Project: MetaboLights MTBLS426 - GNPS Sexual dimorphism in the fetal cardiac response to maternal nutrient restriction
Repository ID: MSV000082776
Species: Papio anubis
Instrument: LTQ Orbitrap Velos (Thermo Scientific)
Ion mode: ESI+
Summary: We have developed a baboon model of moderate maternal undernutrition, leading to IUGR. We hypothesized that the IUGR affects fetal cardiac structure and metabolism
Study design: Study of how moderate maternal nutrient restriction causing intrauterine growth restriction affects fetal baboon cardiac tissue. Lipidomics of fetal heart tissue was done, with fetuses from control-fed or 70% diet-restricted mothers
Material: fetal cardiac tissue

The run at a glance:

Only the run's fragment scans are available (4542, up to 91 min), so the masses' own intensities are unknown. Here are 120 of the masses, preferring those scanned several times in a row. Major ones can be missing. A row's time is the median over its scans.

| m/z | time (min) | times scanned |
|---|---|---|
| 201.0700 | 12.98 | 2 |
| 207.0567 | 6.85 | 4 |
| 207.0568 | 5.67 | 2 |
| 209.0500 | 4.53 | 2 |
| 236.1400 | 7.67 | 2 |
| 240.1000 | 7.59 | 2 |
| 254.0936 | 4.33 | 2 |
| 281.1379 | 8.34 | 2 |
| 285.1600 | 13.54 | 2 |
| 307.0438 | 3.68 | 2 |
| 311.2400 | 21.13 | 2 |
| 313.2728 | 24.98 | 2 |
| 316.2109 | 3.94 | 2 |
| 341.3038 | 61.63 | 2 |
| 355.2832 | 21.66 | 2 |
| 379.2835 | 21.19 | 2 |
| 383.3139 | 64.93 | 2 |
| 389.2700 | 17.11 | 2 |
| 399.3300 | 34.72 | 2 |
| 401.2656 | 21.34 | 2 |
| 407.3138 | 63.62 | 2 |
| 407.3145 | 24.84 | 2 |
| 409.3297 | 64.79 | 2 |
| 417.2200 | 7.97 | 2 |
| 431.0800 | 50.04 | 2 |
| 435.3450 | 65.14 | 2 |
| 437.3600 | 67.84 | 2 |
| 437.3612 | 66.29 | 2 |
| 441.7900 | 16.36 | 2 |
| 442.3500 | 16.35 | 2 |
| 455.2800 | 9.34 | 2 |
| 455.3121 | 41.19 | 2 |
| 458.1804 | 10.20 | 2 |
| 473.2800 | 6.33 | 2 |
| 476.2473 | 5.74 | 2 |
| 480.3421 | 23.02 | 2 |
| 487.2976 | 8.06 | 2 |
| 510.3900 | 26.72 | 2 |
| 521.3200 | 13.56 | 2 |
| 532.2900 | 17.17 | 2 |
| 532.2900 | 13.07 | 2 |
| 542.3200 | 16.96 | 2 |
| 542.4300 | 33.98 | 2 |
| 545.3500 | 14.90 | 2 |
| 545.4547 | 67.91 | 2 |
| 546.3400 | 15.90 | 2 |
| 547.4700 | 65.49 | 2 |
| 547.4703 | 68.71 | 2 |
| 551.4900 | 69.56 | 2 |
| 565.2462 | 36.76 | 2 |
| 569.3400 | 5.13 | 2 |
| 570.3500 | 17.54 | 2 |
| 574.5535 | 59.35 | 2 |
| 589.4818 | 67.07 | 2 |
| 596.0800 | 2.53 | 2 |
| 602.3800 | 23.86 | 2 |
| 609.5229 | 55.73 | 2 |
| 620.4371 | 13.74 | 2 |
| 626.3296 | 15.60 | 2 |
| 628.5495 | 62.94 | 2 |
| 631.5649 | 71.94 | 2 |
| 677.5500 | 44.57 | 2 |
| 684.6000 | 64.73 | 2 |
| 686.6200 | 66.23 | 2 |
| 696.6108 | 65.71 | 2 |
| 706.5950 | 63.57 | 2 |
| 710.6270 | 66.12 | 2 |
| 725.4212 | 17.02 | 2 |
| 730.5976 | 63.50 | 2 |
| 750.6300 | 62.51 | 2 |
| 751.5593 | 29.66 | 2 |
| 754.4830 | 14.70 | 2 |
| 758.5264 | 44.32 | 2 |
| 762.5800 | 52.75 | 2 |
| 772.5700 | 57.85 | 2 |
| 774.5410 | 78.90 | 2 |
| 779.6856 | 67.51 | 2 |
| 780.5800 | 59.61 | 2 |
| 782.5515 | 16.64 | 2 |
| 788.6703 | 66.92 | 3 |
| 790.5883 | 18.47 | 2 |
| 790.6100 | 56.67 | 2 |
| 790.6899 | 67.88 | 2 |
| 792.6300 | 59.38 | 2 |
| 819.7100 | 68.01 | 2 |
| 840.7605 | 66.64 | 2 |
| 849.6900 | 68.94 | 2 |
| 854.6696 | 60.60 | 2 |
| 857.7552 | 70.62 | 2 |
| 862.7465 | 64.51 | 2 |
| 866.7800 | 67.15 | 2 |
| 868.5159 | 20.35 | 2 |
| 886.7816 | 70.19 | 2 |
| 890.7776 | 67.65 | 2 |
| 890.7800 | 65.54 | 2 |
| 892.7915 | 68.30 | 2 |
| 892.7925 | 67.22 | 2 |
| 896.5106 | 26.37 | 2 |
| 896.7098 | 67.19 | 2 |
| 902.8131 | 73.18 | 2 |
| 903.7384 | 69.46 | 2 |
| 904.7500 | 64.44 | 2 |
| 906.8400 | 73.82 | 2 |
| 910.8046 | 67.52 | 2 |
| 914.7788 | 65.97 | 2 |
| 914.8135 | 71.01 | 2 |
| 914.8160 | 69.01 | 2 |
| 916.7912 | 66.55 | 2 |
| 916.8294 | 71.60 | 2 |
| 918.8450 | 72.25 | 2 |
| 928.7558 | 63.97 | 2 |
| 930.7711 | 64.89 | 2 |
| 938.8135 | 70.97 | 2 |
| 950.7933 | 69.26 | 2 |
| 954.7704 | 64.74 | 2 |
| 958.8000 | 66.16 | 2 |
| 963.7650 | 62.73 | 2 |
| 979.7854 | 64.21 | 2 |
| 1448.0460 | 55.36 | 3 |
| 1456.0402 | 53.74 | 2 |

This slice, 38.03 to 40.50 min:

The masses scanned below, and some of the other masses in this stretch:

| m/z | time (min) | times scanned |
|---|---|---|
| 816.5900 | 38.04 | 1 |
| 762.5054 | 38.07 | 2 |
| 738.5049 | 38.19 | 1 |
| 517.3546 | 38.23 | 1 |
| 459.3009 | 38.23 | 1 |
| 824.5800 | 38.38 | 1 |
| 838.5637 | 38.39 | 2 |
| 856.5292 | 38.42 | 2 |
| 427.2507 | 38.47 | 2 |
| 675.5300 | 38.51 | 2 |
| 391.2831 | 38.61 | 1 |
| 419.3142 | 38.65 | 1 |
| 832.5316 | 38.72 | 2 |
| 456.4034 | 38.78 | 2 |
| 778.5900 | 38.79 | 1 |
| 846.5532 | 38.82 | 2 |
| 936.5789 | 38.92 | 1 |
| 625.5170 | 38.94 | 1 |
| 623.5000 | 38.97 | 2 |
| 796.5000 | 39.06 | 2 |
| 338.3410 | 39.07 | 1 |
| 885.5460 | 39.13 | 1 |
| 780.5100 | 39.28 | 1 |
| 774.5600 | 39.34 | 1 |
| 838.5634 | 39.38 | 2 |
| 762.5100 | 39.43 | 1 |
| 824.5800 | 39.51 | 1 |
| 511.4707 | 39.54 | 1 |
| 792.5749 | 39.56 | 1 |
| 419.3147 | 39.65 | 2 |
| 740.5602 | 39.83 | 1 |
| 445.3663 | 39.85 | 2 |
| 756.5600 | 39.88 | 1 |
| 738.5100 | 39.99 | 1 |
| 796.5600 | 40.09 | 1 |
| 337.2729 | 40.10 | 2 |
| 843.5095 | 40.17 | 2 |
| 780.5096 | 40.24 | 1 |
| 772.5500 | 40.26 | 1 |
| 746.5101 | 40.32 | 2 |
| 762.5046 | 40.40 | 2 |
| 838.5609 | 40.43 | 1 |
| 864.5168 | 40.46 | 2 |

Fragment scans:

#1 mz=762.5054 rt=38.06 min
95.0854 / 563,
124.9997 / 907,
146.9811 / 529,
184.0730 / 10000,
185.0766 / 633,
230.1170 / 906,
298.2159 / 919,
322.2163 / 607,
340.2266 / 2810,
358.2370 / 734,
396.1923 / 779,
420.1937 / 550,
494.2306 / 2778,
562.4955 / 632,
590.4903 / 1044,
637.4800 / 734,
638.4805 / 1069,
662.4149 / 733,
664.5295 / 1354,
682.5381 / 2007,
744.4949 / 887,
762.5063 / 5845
Ion formula probably C43H73NO8P+. Class: Glycerophospholipids.
Assigned peaks:
95.0854 C7H11+
124.9997 C2H6O4P+
184.0730 C5H15NO4P+
230.1170 C14H16NO2+
298.2159 C20H28NO+
322.2163 C22H28NO+
340.2266 C22H30NO2+
358.2370 C22H32NO3+
396.1923 C20H31NO5P+
420.1937 C22H31NO5P+
494.2306 C25H37NO7P+
662.4149 C37H61NO7P+ (loss of C6H12O)
664.5295 C43H70NO4+ (loss of H3PO4)
682.5381 C43H72NO5+ (loss of HPO3)
744.4949 C43H71NO7P+ (loss of H2O)
762.5063 C43H73NO8P+ (precursor)

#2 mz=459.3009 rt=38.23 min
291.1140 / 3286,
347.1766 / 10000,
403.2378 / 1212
Ion formula probably C28H44O3P+. Class: Benzene and substituted derivatives.
Structure candidates for C28H43O3P [M+H]+, most likely first:
bis(2,4-ditert-butylphenyl) hydrogen phosphite, CC(C)(C)c1ccc(OP(O)Oc2ccc(C(C)(C)C)cc2C(C)(C)C)c(C(C)(C)C)c1 45%
something else 55%
Assigned peaks:
291.1140 C16H20O3P+ (loss of C12H24)
347.1766 C20H28O3P+ (loss of C8H16)
403.2378 C24H36O3P+ (loss of C4H8)

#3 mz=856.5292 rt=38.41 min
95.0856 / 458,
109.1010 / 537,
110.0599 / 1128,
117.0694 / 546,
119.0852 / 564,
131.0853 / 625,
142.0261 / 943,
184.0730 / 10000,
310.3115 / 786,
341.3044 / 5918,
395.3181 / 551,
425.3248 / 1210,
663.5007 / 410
Fragments with one fitting formula: 131.0853 C10H11+, 119.0852 C9H11+, 117.0694 C9H9+, 109.1010 C8H13+.

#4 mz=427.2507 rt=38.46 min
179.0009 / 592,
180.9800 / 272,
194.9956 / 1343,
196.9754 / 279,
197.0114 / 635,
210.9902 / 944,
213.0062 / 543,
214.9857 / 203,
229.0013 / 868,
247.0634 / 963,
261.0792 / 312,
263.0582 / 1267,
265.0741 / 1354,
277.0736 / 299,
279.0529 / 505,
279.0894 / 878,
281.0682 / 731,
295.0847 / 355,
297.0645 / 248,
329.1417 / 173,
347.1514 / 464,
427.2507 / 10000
Unknown.

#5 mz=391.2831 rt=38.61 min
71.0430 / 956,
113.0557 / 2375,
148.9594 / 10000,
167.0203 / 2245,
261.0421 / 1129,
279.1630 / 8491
Ion formula probably C24H39O4+. Some main peaks are unassigned, so the spectrum may be mixed.

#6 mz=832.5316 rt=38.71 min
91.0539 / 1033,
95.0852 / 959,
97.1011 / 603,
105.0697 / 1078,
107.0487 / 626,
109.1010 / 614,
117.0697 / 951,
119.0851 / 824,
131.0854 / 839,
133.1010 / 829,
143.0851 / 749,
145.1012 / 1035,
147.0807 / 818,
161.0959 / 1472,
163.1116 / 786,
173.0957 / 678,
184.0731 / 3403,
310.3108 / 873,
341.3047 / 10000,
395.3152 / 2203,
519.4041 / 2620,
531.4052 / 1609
Fragments with one fitting formula: 145.1012 C11H13+, 143.0851 C11H11+, 133.1010 C10H13+, 131.0854 C10H11+, 119.0851 C9H11+, 117.0697 C9H9+, 109.1010 C8H13+, 105.0697 C8H9+, 97.1011 C7H13+, 95.0852 C7H11+, 91.0539 C7H7+.

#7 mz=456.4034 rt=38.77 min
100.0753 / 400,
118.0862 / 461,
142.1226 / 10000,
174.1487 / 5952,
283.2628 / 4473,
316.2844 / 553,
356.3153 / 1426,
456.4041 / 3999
Ion formula probably C27H54NO4+.
Assigned peaks:
100.0753 C5H10NO+
118.0862 C5H12NO2+
142.1226 C8H16NO+
174.1487 C9H20NO2+
283.2628 C18H35O2+ (loss of C9H19NO2)
316.2844 C18H38NO3+ (loss of C9H16O)
356.3153 C21H42NO3+ (loss of C6H12O)
456.4041 C27H54NO4+ (precursor)

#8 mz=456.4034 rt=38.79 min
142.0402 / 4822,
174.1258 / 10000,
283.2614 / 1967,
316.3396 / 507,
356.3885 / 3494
Ion formula probably C27H54NO4+.
Assigned peaks:
283.2614 C18H35O2+ (loss of C9H19NO2)
356.3885 C23H50NO+ (loss of C4H4O3)

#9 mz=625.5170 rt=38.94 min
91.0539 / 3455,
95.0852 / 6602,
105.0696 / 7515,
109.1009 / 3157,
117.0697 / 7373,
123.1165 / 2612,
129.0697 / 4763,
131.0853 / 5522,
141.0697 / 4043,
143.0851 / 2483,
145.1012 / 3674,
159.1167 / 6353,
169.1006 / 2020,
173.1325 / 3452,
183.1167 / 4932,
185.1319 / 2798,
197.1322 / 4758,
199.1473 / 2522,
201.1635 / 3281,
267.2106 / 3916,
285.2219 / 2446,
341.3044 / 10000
Ion formula probably C41H69O4+.
Assigned peaks:
91.0539 C7H7+
95.0852 C7H11+
105.0696 C8H9+
109.1009 C8H13+
117.0697 C9H9+
123.1165 C9H15+
129.0697 C10H9+
131.0853 C10H11+
141.0697 C11H9+
143.0851 C11H11+
145.1012 C11H13+
159.1167 C12H15+
169.1006 C13H13+
173.1325 C13H17+
183.1167 C14H15+
185.1319 C14H17+
197.1322 C15H17+
199.1473 C15H19+
201.1635 C15H21+
267.2106 C20H27+
285.2219 C20H29O+
341.3044 C21H41O3+

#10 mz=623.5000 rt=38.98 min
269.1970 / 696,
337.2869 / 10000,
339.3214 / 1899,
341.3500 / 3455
C41H67O4+; most likely C41H68O5 as [M+H-H2O]+. No structure assigned. Class: Glycerolipids. A better scan would help confirm this.
Assigned peaks:
337.2869 C25H37+

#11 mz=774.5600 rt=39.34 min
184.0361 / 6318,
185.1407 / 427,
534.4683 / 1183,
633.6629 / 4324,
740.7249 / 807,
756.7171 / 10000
Ion formula probably C42H81NO9P+. Some main peaks are unassigned, so the spectrum may be mixed.

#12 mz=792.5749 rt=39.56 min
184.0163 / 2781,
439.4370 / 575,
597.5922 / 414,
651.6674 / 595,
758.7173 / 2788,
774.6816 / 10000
Ion formula probably C42H83NO10P+. Some main peaks are unassigned, so the spectrum may be mixed.

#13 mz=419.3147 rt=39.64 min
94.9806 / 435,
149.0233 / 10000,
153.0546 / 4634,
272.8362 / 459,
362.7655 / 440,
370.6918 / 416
C26H43O4+; most likely C26H42O4 as [M+H]+. No structure assigned. Class: Benzene and substituted derivatives.
Structure candidates for C26H42O4 [M+H]+, most likely first:
Diisononyl phthalate, CC(C)CCCCCCOC(=O)c1ccccc1C(=O)OCCCCCCC(C)C 17%
Octyl decyl phthalate, CCCCCCCCCCOC(=O)c1ccccc1C(=O)OCCCCCCCC 5%
1-O-dodecyl 2-O-(4-methylpentyl) benzene-1,2-dicarboxylate, CCCCCCCCCCCCOC(=O)c1ccccc1C(=O)OCCCC(C)C 4%
Dinonyl phthalate, CCCCCCCCCOC(=O)c1ccccc1C(=O)OCCCCCCCCC 3%
something else 71%
Assigned peaks:
149.0233 C8H5O3+
153.0546 C8H9O3+

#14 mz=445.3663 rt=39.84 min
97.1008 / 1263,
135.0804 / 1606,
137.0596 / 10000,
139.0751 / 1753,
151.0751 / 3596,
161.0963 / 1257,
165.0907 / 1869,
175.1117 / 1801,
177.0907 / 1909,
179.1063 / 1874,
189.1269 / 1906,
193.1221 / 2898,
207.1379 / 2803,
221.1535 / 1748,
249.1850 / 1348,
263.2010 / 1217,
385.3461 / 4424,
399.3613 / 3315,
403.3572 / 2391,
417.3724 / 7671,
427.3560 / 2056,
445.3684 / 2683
The ion is C29H49O3+. Class: Prenol lipids.
Assigned peaks:
97.1008 C7H13+
135.0804 C9H11O+
137.0596 C8H9O2+
139.0751 C8H11O2+
151.0751 C9H11O2+
161.0963 C11H13O+
165.0907 C10H13O2+
175.1117 C12H15O+
177.0907 C11H13O2+
179.1063 C11H15O2+
189.1269 C13H17O+
193.1221 C12H17O2+
207.1379 C13H19O2+
221.1535 C14H21O2+
249.1850 C16H25O2+ (loss of C13H24O)
263.2010 C17H27O2+ (loss of C12H22O)
385.3461 C27H45O+ (loss of C2H4O2)
399.3613 C28H47O+ (loss of CH2O2)
403.3572 C27H47O2+ (loss of C2H2O)
417.3724 C28H49O2+ (loss of CO)
427.3560 C29H47O2+ (loss of H2O)
445.3684 C29H49O3+ (precursor)

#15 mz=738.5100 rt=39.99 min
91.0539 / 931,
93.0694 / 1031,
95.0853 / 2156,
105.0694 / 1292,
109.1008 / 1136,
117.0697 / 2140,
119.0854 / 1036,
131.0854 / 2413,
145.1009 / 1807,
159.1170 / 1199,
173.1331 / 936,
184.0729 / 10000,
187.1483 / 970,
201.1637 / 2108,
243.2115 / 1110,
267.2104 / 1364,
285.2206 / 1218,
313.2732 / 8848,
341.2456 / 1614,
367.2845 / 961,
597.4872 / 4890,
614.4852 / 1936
The ion is C41H73NO8P+.
Assigned peaks:
91.0539 C7H7+
93.0694 C7H9+
95.0853 C7H11+
105.0694 C8H9+
109.1008 C8H13+
117.0697 C9H9+
119.0854 C9H11+
131.0854 C10H11+
145.1009 C11H13+
159.1170 C12H15+
173.1331 C13H17+
184.0729 C5H15NO4P+
187.1483 C14H19+
201.1637 C15H21+
243.2115 C18H27+
267.2104 C20H27+
285.2206 C20H29O+
313.2732 C19H37O3+
367.2845 C22H39O4+
597.4872 C39H65O4+ (loss of C2H8NO4P)

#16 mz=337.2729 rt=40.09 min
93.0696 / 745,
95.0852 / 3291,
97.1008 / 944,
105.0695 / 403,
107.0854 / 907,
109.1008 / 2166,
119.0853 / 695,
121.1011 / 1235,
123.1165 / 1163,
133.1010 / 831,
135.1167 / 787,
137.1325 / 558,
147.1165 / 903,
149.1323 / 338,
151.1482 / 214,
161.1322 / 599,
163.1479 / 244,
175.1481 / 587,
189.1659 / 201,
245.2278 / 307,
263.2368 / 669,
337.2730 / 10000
The ion is C21H37O3+. Possibly formed in the source.
Assigned peaks:
93.0696 C7H9+
95.0852 C7H11+
97.1008 C7H13+
105.0695 C8H9+
107.0854 C8H11+
109.1008 C8H13+
119.0853 C9H11+
121.1011 C9H13+
123.1165 C9H15+
133.1010 C10H13+
135.1167 C10H15+
137.1325 C10H17+
147.1165 C11H15+ (loss of C10H22O3)
149.1323 C11H17+ (loss of C10H20O3)
151.1482 C11H19+ (loss of C10H18O3)
161.1322 C12H17+ (loss of C9H20O3)
163.1479 C12H19+ (loss of C9H18O3)
175.1481 C13H19+ (loss of C8H18O3)
263.2368 C18H31O+ (loss of C3H6O2)
337.2730 C21H37O3+ (precursor)

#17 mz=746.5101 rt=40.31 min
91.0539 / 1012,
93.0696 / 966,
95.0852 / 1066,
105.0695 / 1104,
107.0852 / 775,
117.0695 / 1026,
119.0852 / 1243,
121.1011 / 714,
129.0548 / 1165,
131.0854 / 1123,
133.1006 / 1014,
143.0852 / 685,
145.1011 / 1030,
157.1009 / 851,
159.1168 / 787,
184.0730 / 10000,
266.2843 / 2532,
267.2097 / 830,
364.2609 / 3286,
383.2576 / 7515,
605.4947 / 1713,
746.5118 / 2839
The ion is C43H73NO7P+. Class: Glycerophospholipids.
Assigned peaks:
91.0539 C7H7+
93.0696 C7H9+
95.0852 C7H11+
105.0695 C8H9+
107.0852 C8H11+
117.0695 C9H9+
119.0852 C9H11+
121.1011 C9H13+
129.0548 C6H9O3+
131.0854 C10H11+
133.1006 C10H13+
143.0852 C11H11+
145.1011 C11H13+
157.1009 C12H13+
159.1168 C12H15+
184.0730 C5H15NO4P+
266.2843 C18H36N+
267.2097 C20H27+
364.2609 C18H39NO4P+
383.2576 C25H35O3+
605.4947 C41H65O3+ (loss of C2H8NO4P)
746.5118 C43H73NO7P+ (precursor)

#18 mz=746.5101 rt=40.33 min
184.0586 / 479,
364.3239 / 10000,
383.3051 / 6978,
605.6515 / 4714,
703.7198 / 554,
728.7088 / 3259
The ion is C43H73NO7P+. Class: Glycerophospholipids. A better scan would help confirm this.

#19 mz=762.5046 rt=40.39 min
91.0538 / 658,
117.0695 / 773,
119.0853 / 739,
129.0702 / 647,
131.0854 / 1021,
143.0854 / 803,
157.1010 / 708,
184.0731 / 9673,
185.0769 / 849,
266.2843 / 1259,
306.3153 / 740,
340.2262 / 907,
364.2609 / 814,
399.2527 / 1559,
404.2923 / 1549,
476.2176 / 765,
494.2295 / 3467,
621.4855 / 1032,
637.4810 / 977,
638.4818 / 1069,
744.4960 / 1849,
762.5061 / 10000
Formula only (level 4): ion C43H73NO8P+; adduct uncertain.
Assigned peaks:
91.0538 C7H7+
117.0695 C9H9+
119.0853 C9H11+
129.0702 C10H9+
131.0854 C10H11+
143.0854 C11H11+
157.1010 C12H13+
184.0731 C5H15NO4P+
266.2843 C18H36N+
306.3153 C21H40N+
364.2609 C18H39NO4P+
399.2527 C25H35O4+
476.2176 C25H35NO6P+
494.2295 C25H37NO7P+
638.4818 C41H67O3P+•
744.4960 C43H71NO7P+ (loss of H2O)
762.5061 C43H73NO8P+ (precursor)

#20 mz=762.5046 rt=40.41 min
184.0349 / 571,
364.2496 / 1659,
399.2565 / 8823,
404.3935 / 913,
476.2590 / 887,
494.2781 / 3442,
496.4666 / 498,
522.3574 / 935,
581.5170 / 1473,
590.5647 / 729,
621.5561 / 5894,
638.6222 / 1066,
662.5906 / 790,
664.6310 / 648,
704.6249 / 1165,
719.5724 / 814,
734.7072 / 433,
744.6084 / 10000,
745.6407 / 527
Ion formula probably C43H73NO8P+. Some main peaks are unassigned, so the spectrum may be mixed.

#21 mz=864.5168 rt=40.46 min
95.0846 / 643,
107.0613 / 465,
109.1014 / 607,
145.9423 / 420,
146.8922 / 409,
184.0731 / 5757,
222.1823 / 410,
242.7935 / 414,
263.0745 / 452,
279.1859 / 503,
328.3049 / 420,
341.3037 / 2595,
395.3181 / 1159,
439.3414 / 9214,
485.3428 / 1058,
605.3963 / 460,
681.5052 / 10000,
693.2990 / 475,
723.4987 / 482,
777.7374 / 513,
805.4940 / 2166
Fragments with one fitting formula: 109.1014 C8H13+, 95.0846 C7H11+.

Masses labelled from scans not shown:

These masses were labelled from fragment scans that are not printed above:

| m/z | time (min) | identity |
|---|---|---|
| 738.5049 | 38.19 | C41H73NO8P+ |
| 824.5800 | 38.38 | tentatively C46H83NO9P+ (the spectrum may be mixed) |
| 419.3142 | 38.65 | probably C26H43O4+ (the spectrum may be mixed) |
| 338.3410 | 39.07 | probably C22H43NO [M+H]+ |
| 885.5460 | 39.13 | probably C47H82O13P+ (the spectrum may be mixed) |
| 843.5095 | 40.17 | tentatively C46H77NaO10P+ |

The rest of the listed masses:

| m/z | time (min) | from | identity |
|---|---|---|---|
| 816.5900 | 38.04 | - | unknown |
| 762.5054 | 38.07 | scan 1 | tentatively C43H73NO8P+ |
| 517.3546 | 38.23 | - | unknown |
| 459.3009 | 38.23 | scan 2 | tentatively C28H44O3P+ |
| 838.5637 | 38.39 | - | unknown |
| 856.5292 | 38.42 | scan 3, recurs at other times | unknown (perhaps background, or a peak's tail) |
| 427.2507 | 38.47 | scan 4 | unknown |
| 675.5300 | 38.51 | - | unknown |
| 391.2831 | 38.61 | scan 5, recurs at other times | tentatively C24H39O4+ (the spectrum may be mixed) (perhaps background, or a peak's tail) |
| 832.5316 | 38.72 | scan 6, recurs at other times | unknown (perhaps background, or a peak's tail) |
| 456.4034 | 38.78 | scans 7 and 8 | tentatively C27H54NO4+ |
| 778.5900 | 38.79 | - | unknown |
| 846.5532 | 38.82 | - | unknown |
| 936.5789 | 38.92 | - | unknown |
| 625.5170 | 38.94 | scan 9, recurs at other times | tentatively C41H69O4+ (perhaps background, or a peak's tail) |
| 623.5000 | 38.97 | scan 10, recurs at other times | probably C41H68O5 [M+H-H2O]+ (perhaps background, or a peak's tail) |
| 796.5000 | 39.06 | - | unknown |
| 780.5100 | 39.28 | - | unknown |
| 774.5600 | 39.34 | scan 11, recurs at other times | tentatively C42H81NO9P+ (the spectrum may be mixed) (perhaps background, or a peak's tail) |
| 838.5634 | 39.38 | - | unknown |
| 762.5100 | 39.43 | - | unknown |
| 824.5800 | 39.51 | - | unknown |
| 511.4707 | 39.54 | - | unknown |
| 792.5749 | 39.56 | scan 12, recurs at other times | tentatively C42H83NO10P+ (the spectrum may be mixed) (perhaps background, or a peak's tail) |
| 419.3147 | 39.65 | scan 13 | probably C26H42O4 [M+H]+ |
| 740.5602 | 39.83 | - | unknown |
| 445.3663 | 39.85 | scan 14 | C29H49O3+ |
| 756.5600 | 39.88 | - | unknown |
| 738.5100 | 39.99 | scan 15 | C41H73NO8P+ |
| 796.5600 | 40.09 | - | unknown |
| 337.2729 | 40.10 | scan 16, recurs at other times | C21H37O3+ (perhaps background, or a peak's tail) |
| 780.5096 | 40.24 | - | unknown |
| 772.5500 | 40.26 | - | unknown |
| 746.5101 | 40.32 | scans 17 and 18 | C43H73NO7P+ |
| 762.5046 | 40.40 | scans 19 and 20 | C43H73NO8P+ |
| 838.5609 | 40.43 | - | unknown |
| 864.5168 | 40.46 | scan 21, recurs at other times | unknown (perhaps background, or a peak's tail) |